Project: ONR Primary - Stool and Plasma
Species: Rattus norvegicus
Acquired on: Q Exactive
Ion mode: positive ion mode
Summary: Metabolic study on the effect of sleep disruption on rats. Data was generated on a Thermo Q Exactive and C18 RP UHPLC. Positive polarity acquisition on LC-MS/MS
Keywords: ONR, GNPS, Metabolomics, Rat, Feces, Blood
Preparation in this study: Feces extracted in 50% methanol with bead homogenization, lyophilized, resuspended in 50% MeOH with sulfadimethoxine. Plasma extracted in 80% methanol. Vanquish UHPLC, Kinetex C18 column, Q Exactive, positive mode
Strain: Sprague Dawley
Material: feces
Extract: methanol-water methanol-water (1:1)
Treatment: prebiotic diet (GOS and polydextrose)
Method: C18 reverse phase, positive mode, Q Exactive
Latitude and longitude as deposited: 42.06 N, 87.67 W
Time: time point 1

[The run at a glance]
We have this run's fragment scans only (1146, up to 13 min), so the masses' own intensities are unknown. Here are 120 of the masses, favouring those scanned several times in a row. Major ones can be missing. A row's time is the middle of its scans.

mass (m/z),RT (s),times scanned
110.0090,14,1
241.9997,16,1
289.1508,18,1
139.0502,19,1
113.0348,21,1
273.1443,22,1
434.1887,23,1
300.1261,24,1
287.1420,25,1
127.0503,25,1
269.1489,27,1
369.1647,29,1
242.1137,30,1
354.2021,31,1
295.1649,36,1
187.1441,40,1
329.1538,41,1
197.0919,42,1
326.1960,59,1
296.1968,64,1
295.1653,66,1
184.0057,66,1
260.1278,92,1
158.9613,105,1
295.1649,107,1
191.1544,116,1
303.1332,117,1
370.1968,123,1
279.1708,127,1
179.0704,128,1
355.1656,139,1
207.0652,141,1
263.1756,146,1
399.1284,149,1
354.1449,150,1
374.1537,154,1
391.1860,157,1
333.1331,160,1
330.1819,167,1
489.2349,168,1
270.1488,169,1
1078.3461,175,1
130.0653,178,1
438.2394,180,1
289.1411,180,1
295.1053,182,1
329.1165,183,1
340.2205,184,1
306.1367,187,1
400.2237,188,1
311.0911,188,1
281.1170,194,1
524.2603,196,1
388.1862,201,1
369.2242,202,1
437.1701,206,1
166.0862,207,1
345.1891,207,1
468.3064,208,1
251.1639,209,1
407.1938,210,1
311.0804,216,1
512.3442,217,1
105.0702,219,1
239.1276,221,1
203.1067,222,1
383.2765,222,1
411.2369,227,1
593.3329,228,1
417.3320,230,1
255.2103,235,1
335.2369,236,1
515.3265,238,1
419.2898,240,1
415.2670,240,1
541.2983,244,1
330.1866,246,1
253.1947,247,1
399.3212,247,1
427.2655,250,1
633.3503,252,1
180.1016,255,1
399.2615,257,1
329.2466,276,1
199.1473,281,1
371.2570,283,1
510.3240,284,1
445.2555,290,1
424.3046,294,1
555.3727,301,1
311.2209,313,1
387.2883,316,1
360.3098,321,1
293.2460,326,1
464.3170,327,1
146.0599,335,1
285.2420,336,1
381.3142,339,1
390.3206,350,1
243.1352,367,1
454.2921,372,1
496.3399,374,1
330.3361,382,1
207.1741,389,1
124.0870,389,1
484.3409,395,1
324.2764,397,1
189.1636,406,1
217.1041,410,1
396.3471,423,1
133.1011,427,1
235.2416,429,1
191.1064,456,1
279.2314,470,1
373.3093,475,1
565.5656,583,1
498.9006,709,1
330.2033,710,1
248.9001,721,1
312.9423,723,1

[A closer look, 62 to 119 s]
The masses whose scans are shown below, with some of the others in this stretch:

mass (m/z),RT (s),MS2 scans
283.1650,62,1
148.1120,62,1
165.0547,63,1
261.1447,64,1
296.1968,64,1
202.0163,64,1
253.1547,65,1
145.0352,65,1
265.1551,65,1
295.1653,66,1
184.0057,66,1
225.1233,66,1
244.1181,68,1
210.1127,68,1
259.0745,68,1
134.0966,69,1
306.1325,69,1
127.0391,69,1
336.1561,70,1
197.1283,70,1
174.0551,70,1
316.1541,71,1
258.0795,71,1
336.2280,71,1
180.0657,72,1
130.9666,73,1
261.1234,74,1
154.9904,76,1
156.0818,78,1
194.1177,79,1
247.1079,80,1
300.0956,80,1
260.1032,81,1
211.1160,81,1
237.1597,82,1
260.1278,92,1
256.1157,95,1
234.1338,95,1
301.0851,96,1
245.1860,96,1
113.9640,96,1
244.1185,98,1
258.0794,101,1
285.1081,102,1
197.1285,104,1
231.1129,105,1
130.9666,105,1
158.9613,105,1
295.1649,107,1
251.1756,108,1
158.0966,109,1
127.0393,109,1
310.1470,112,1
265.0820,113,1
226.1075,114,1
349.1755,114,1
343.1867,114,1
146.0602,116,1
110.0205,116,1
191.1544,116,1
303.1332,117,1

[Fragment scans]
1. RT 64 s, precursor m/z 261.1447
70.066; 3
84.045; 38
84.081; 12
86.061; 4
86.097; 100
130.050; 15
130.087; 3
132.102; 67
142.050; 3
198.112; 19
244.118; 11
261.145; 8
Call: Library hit: gamma-Glutamylleucine; C11H20N2O5; [M+H]+; CC(C)CC(NC(=O)CCC(N)C(=O)O)C(=O)O. Stereochemistry is not determined. Belongs to Organic acids and derivatives > Carboxylic acids and derivatives.
Fragment ions: m/z 84.045 C4H6NO+; m/z 86.061 C4H8NO+; m/z 86.097 C5H12N+; m/z 130.050 C5H8NO3+; m/z 132.102 C6H14NO2+; m/z 142.050 C6H8NO3+; m/z 198.112 C10H16NO3+ loss of CH5NO2; m/z 244.118 C11H18NO5+ loss of NH3; m/z 261.145 precursor

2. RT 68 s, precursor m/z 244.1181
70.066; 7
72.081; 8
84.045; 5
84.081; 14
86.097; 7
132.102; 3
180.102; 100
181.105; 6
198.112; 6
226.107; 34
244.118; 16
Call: Appears at about the same time as scan 1, and together they fit one molecule, C11H20N2O5, as [M+H]+ there and [M+H-NH3]+ here. So this ion is probably C11H18NO5+.
Fragment ions: m/z 70.066 C4H8N+; m/z 72.081 C4H10N+; m/z 84.045 C4H6NO+; m/z 84.081 C5H10N+; m/z 86.097 C5H12N+; m/z 180.102 C10H14NO2+ loss of CH2O2 + H2O; m/z 198.112 C10H16NO3+ loss of CH2O2; m/z 226.107 C11H16NO4+ loss of H2O; m/z 244.118 precursor

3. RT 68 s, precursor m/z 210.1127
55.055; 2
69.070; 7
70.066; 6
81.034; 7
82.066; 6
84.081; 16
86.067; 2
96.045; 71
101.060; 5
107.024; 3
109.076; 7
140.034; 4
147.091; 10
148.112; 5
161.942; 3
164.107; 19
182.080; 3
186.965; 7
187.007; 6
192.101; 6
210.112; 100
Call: Ion formula C11H16NO3+; adduct and structure open. (p = 0.99).
Fragment ions: m/z 69.070 C5H9+; m/z 70.066 C4H8N+; m/z 81.034 C5H5O+; m/z 82.066 C5H8N+; m/z 84.081 C5H10N+; m/z 96.045 C5H6NO+; m/z 101.060 C5H9O2+; m/z 140.034 C6H6NO3+ loss of C5H10; m/z 148.112 C10H14N+ loss of CH2O3; m/z 164.107 C10H14NO+ loss of CH2O2; m/z 192.101 C11H14NO2+ loss of H2O; m/z 210.112 precursor

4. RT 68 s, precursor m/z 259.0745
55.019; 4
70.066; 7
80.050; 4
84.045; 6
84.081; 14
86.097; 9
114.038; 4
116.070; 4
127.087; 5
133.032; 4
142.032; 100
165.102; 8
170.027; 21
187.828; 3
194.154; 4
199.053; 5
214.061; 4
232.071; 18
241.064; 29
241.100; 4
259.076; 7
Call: Likely formula C10H14N2O4S ([M+H]+, ion C10H15N2O4S+). (p = 0.70). Likely class: Carboxylic acids and derivatives.
Fragment ions: m/z 55.019 C3H3O+; m/z 70.066 C4H8N+; m/z 84.045 C4H6NO+; m/z 84.081 C5H10N+; m/z 86.097 C5H12N+; m/z 114.038 C5H8NS+; m/z 127.087 C6H11N2O+; m/z 142.032 C6H8NOS+; m/z 165.102 C9H13N2O+ loss of CH2O3S; m/z 170.027 C7H8NO2S+ loss of C3H7NO2; m/z 199.053 C8H11N2O2S+ loss of C2H4O2; m/z 241.064 C10H13N2O3S+ loss of H2O; m/z 259.076 precursor

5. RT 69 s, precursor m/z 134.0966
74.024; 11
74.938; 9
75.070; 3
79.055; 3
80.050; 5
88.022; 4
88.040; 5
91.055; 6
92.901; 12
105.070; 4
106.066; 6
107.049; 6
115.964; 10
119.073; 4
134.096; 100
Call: Best ion formula, uncertain: C9H12N+. The call may need more than this one scan.

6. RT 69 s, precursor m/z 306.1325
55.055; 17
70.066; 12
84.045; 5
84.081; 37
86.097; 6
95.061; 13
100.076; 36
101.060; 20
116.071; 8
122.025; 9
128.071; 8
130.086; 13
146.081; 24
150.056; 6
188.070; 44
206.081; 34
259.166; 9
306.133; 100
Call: Best ion formula, uncertain: C16H20NO5+. (p = 0.70).
Fragment ions: m/z 55.055 C4H7+; m/z 70.066 C4H8N+; m/z 84.045 C4H6NO+; m/z 84.081 C5H10N+; m/z 86.097 C5H12N+; m/z 100.076 C5H10NO+; m/z 101.060 C5H9O2+; m/z 116.071 C5H10NO2+; m/z 122.025 C6H4NO2+; m/z 128.071 C6H10NO2+; m/z 130.086 C6H12NO2+; m/z 146.081 C6H12NO3+; m/z 150.056 C8H8NO2+; m/z 188.070 C11H10NO2+; m/z 206.081 C11H12NO3+; m/z 306.133 precursor

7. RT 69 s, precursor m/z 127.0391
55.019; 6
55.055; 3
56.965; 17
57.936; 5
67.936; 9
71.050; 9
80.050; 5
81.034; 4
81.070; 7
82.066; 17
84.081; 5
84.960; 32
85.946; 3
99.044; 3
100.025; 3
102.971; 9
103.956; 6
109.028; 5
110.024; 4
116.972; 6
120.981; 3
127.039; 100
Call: Mass differences fit H2O to 109.028, CH2O2 to 81.034. Fragments with one fitting formula: 109.028 C6H5O2+, 99.044 C5H7O2+, 81.034 C5H5O+, 71.050 C4H7O+. No formula scored well. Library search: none.

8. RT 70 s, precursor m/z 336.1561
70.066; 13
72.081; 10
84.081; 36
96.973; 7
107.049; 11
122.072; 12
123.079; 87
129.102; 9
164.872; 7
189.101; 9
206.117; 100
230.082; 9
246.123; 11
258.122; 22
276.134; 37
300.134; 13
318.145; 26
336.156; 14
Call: Best ion formula, uncertain: C16H22N3O5+. A better scan would help confirm this. (p = 0.54).
Fragment ions: m/z 70.066 C4H8N+; m/z 72.081 C4H10N+; m/z 84.081 C5H10N+; m/z 107.049 C7H7O+; m/z 122.072 C6H8N3+; m/z 123.079 C6H9N3+•; m/z 129.102 C6H13N2O+; m/z 206.117 C12H16NO2+; m/z 230.082 C13H12NO3+; m/z 246.123 C13H16N3O2+ loss of C3H6O3; m/z 258.122 C11H18N2O5+•; m/z 276.134 C14H18N3O3+ loss of C2H4O2; m/z 300.134 C16H18N3O3+ loss of 2 H2O; m/z 318.145 C16H20N3O4+ loss of H2O; m/z 336.156 precursor

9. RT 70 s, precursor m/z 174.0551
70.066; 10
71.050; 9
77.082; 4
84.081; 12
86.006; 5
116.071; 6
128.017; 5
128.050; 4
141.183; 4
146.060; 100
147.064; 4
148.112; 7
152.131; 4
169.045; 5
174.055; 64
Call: Ion formula C10H8NO2+; adduct and structure open. A better scan would help confirm this. (p = 0.95).
Fragment ions: m/z 146.060 C9H8NO+ loss of CO; m/z 174.055 precursor
Structure candidates, most likely first: N-Phenylmaleimide, O=C1C=CC(=O)N1c1ccccc1 as [M+H]+ (8%); (2-oxo-2,3-dihydro-1H-indol-3-yl)acetic acid, O=C(O)CC1C(O)=Nc2ccccc21 as [M+H-H2O]+ (5%); not listed (87%)

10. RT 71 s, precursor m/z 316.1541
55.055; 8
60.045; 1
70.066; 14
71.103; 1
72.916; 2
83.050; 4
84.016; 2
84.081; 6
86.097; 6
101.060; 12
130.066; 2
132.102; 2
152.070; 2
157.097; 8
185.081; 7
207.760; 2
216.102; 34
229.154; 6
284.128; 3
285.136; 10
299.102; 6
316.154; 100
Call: Ion formula C18H22NO4+; adduct and structure open. A better scan would help confirm this. (p = 0.96).
Fragment ions: m/z 55.055 C4H7+; m/z 70.066 C4H8N+; m/z 83.050 C5H7O+; m/z 84.081 C5H10N+; m/z 86.097 C5H12N+; m/z 101.060 C5H9O2+; m/z 130.066 C9H8N+; m/z 132.102 C6H14NO2+; m/z 152.070 C8H10NO2+; m/z 185.081 C9H13O4+; m/z 216.102 C13H14NO2+; m/z 284.128 C17H18NO3+ loss of CH4O; m/z 285.136 C17H19NO3+•; m/z 316.154 precursor

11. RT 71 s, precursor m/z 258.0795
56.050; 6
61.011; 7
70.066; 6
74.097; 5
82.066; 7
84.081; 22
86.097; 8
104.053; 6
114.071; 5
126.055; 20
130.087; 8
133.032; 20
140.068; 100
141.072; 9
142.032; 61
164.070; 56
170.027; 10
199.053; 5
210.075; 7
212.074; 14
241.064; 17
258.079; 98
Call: Likely formula C11H15NO4S ([M+H]+, ion C11H16NO4S+). (p = 0.82). Likely class: Carboxylic acids and derivatives. A better scan would help confirm this.
Fragment ions: m/z 56.050 C3H6N+; m/z 61.011 C2H5S+; m/z 70.066 C4H8N+; m/z 74.097 C4H12N+; m/z 82.066 C5H8N+; m/z 84.081 C5H10N+; m/z 86.097 C5H12N+; m/z 104.053 C4H10NS+; m/z 126.055 C6H8NO2+; m/z 130.087 C6H12NO2+; m/z 133.032 C5H9O2S+; m/z 142.032 C6H8NOS+; m/z 164.070 C9H10NO2+ loss of C2H6O2S; m/z 170.027 C7H8NO2S+ loss of C4H8O2; m/z 212.074 C10H14NO2S+ loss of CH2O2; m/z 258.079 precursor

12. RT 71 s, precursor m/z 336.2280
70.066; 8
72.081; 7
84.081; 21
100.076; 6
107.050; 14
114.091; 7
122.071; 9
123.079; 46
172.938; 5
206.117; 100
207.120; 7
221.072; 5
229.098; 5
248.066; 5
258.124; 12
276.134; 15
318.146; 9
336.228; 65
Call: Best ion formula, uncertain: C18H30N3O3+. (p = 0.57).
Fragment ions: m/z 70.066 C4H8N+; m/z 72.081 C4H10N+; m/z 84.081 C5H10N+; m/z 100.076 C5H10NO+; m/z 107.050 C7H7O+; m/z 114.091 C6H12NO+; m/z 122.071 C6H8N3+; m/z 123.079 C6H9N3+•; m/z 206.117 C12H16NO2+; m/z 336.228 precursor
Structure candidates for C18H29N3O3 [M+H]+, most likely first: CC(=O)NCCCCNCCCNC(=O)CCc1ccc(O)cc1 (in silico) (17%); not listed (83%)

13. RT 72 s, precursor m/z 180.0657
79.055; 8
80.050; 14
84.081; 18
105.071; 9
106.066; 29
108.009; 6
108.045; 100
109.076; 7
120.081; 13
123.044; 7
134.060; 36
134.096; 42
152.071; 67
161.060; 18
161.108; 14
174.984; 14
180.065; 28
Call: Ion formula C9H10NO3+; adduct and structure open. (p = 0.99).
Fragment ions: m/z 79.055 C6H7+; m/z 80.050 C5H6N+; m/z 105.071 C8H9+ loss of CHNO3; m/z 106.066 C7H8N+ loss of C2H2O3; m/z 108.045 C6H6NO+ loss of C3H4O2; m/z 123.044 C7H7O2+ loss of C2H3NO; m/z 134.060 C8H8NO+ loss of CH2O2; m/z 152.071 C8H10NO2+ loss of CO; m/z 180.065 precursor

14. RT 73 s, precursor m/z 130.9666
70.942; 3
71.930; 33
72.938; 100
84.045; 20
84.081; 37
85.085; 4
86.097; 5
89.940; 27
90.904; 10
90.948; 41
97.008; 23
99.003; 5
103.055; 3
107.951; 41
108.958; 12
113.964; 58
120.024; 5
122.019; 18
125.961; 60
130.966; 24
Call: Likely inorganic or metal-containing ion. (p = 0.80)

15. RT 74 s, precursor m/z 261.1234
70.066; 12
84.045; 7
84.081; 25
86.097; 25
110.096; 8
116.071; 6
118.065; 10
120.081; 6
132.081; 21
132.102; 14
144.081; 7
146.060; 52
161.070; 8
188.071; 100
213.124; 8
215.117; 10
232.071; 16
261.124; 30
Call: [M+H]+ of C14H16N2O3; a weak lead is 3-(1H-indol-3-yl)-2-(2-oxopropylamino)propanoic acid, CC(=O)CNC(Cc1c[nH]c2ccccc12)C(=O)O or something close to it. (p = 0.51).
Fragment ions: m/z 70.066 C4H8N+; m/z 84.045 C4H6NO+; m/z 84.081 C5H10N+; m/z 86.097 C5H12N+; m/z 110.096 C7H12N+; m/z 116.071 C5H10NO2+; m/z 118.065 C8H8N+; m/z 120.081 C8H10N+; m/z 132.081 C9H10N+; m/z 144.081 C10H10N+; m/z 146.060 C9H8NO+; m/z 161.070 C9H9N2O+; m/z 188.071 C11H10NO2+ loss of C3H7NO; m/z 261.124 precursor
Structure candidates for C14H16N2O3 [M+H]+, most likely first: 3-(1H-indol-3-yl)-2-(2-oxopropylamino)propanoic acid, CC(=O)CNC(Cc1c[nH]c2ccccc12)C(=O)O (28%); CC(C=O)NC(Cc1c[nH]c2ccccc12)C(=O)O (6%); not listed (66%)

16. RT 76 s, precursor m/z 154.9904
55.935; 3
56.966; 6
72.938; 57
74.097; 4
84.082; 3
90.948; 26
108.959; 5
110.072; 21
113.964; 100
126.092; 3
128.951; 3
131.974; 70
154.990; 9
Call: Likely inorganic or metal-containing ion. (p = 0.80)

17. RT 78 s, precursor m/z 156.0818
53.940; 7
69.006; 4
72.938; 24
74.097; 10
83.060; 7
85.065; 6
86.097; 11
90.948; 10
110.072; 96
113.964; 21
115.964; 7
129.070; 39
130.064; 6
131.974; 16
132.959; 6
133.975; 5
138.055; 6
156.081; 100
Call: Best ion formula, uncertain: C11H10N+.

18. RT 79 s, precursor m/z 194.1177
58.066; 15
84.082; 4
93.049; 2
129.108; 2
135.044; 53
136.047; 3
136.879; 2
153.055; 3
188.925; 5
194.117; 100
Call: Likely formula C11H16NO2 ([M]+, ion C11H16NO2+). (p = 0.74).
Fragment ions: m/z 58.066 C3H8N+; m/z 84.082 C5H10N+; m/z 135.044 C8H7O2+ loss of C3H9N; m/z 194.117 precursor
Structure candidates for C11H16NO2 [M]+, most likely first: (4-carboxyphenyl)methyl-trimethylazanium, C[N+](C)(C)Cc1ccc(C(=O)O)cc1 (48%); (3-carboxyphenyl)methyl-trimethylazanium, C[N+](C)(C)Cc1cccc(C(=O)O)c1 (3%); not listed (49%)

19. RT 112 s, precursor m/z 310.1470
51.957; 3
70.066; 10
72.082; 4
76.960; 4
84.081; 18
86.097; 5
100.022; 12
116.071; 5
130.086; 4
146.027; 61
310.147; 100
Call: Candidate ion formulas, none certain: C16H24NO3S+ 0.86. The first would be C16H23NO3S as [M+H]+. Assuming C16H24NO3S+: assigned ions: 146.027 C5H8NO2S+, 130.086 C6H12NO2+, 116.071 C5H10NO2+, 100.022 C4H6NS+, 86.097 C5H12N+, 84.081 C5H10N+, 72.082 C4H10N+, 70.066 C4H8N+. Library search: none.

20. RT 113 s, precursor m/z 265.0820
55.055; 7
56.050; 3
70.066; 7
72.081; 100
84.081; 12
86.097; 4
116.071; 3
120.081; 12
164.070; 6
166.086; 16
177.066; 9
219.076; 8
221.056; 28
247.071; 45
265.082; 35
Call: Best ion formula, uncertain: C12H13N2O5+.

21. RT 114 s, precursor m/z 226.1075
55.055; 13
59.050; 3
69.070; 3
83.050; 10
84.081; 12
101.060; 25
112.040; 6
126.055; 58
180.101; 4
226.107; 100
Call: Likely formula C11H15NO4 ([M+H]+, ion C11H16NO4+). A better scan would help confirm this. (p = 0.72).
Fragment ions: m/z 55.055 C4H7+; m/z 59.050 C3H7O+; m/z 69.070 C5H9+; m/z 83.050 C5H7O+; m/z 84.081 C5H10N+; m/z 101.060 C5H9O2+; m/z 112.040 C5H6NO2+; m/z 126.055 C6H8NO2+; m/z 226.107 precursor
Structure candidates for C11H15NO4 [M+H]+, most likely first: 5-(3-hydroxy-2-methyl-4-oxo-1-pyridinyl)pentanoic acid, Cc1c(O)c(=O)ccn1CCCCC(=O)O (12%); Cc1cc(O)cc(=O)n1CCCCC(=O)O (in silico) (4%); not listed (84%)

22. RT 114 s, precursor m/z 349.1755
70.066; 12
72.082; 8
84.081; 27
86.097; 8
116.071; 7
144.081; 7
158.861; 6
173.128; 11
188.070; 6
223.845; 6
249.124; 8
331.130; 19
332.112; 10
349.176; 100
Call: Best ion formula, uncertain: C18H25N2O5+. A better scan would help confirm this. (p = 0.74).
Fragment ions: m/z 70.066 C4H8N+; m/z 72.082 C4H10N+; m/z 84.081 C5H10N+; m/z 86.097 C5H12N+; m/z 116.071 C5H10NO2+; m/z 144.081 C10H10N+; m/z 173.128 C8H17N2O2+; m/z 249.124 C13H17N2O3+; m/z 349.176 precursor

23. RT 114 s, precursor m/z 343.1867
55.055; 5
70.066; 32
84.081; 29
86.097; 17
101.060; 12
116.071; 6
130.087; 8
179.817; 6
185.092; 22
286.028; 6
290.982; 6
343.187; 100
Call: Fragments with one fitting formula: 130.087 C6H12NO2+, 116.071 C5H10NO2+, 101.060 C5H9O2+, 86.097 C5H12N+, 84.081 C5H10N+, 70.066 C4H8N+. Possible markers: 86.097 (leucine or isoleucine immonium), 84.081 (lysine or pipecolate immonium), 70.066 (proline immonium). Candidate ion formulas, none certain: C16H27N2O6+ 0.19. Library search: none.

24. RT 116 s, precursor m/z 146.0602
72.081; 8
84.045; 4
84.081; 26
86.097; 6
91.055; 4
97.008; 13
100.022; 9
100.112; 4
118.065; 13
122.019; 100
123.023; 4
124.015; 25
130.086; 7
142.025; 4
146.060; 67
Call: Ion formula C9H8NO+; adduct and structure open. Possibly formed in the source. Much of the strong signal is not assigned to this ion.

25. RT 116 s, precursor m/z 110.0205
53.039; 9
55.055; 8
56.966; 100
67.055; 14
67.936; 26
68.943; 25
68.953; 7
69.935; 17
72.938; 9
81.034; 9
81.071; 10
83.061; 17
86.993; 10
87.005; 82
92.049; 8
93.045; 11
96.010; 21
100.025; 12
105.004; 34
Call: No formula scored well. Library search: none.

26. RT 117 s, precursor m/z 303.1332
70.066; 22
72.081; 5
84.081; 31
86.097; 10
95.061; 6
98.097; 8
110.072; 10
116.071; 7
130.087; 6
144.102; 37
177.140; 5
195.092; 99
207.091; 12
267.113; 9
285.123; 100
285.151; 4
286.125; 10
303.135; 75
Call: Tentatively Aspergillspin B, OCC(O)C(O)CC(O)c1nccc2c1[nH]c1ccccc12 (C16H18N2O4, [M+H]+). (p = 0.54).
Fragment ions: m/z 70.066 C4H8N+; m/z 72.081 C4H10N+; m/z 84.081 C5H10N+; m/z 86.097 C5H12N+; m/z 95.061 C5H7N2+; m/z 98.097 C6H12N+; m/z 116.071 C5H10NO2+; m/z 130.087 C6H12NO2+; m/z 144.102 C7H14NO2+; m/z 195.092 C13H11N2+; m/z 207.091 C14H11N2+; m/z 267.113 C16H15N2O2+ loss of 2 H2O; m/z 285.123 C16H17N2O3+ loss of H2O; m/z 303.135 precursor
Structure candidates for C16H18N2O4 [M+H]+, most likely first: Aspergillspin B, OCC(O)C(O)CC(O)c1nccc2c1[nH]c1ccccc12 (54%); not listed (46%)

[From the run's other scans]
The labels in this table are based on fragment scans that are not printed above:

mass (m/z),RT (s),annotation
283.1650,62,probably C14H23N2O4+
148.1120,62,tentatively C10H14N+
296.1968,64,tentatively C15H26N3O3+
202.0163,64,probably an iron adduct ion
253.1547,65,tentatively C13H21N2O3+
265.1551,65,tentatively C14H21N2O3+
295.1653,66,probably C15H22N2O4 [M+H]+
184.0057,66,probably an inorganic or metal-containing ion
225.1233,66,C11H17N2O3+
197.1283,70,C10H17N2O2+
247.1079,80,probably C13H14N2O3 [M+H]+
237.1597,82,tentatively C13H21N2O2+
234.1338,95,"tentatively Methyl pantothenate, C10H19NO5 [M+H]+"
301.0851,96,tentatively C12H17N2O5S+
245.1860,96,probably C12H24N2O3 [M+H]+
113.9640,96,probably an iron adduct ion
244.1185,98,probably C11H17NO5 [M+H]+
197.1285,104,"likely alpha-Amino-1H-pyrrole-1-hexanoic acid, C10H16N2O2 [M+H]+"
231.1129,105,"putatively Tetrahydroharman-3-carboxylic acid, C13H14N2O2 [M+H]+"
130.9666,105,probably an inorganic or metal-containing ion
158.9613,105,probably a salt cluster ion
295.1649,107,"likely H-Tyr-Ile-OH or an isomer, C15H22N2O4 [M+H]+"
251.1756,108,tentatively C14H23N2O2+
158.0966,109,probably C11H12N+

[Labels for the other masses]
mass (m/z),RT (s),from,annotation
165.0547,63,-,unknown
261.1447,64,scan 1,"putatively gamma-Glutamylleucine or an isomer, C11H20N2O5 [M+H]+"
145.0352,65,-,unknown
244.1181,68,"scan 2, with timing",probably [M+H-NH3]+ of the molecule that gives 261.1447 (putatively gamma-Glutamylleucine or an isomer)
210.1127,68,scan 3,C11H16NO3+
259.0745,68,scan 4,probably C10H14N2O4S [M+H]+
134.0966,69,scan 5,tentatively C9H12N+
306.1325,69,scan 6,tentatively C16H20NO5+
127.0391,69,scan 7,unknown
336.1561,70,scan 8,tentatively C16H22N3O5+
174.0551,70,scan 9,probably C10H8NO2+
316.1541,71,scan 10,probably C18H22NO4+
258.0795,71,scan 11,probably C11H15NO4S [M+H]+
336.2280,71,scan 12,tentatively C18H30N3O3+
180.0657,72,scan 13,C9H10NO3+
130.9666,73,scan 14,probably an inorganic or metal-containing ion
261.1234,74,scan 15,"tentatively 3-(1H-indol-3-yl)-2-(2-oxopropylamino)propanoic acid or an isomer, C14H16N2O3 [M+H]+"
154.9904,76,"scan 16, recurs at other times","probably an inorganic or metal-containing ion (perhaps background, or a peak's tail)"
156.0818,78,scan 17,tentatively C11H10N+
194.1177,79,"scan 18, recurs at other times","probably C11H16NO2 [M]+ (perhaps background, or a peak's tail)"
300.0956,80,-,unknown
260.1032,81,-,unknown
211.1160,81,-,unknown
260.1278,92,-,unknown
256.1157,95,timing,probably [M+Na]+ of the molecule that gives 234.1338 (tentatively Methyl pantothenate)
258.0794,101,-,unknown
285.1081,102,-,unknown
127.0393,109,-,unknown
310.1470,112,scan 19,unknown
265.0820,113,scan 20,tentatively C12H13N2O5+
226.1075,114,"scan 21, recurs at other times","probably C11H15NO4 [M+H]+ (perhaps background, or a peak's tail)"
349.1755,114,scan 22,tentatively C18H25N2O5+
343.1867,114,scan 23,unknown
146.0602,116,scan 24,probably C9H8NO+ (the spectrum may be mixed)
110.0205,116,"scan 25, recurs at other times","unknown (perhaps background, or a peak's tail)"
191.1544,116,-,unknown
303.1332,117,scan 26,"tentatively Aspergillspin B, C16H18N2O4 [M+H]+"

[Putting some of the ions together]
- At 64 s, 2 masses probably come from one molecule, putatively gamma-Glutamylleucine or an isomer (C11H20N2O5): 261.1447 [M+H]+ and 244.1181 [M+H-NH3]+.
- At 95 s, 2 masses probably come from one molecule, tentatively Methyl pantothenate (C10H19NO5): 234.1338 [M+H]+ and 256.1157 [M+Na]+.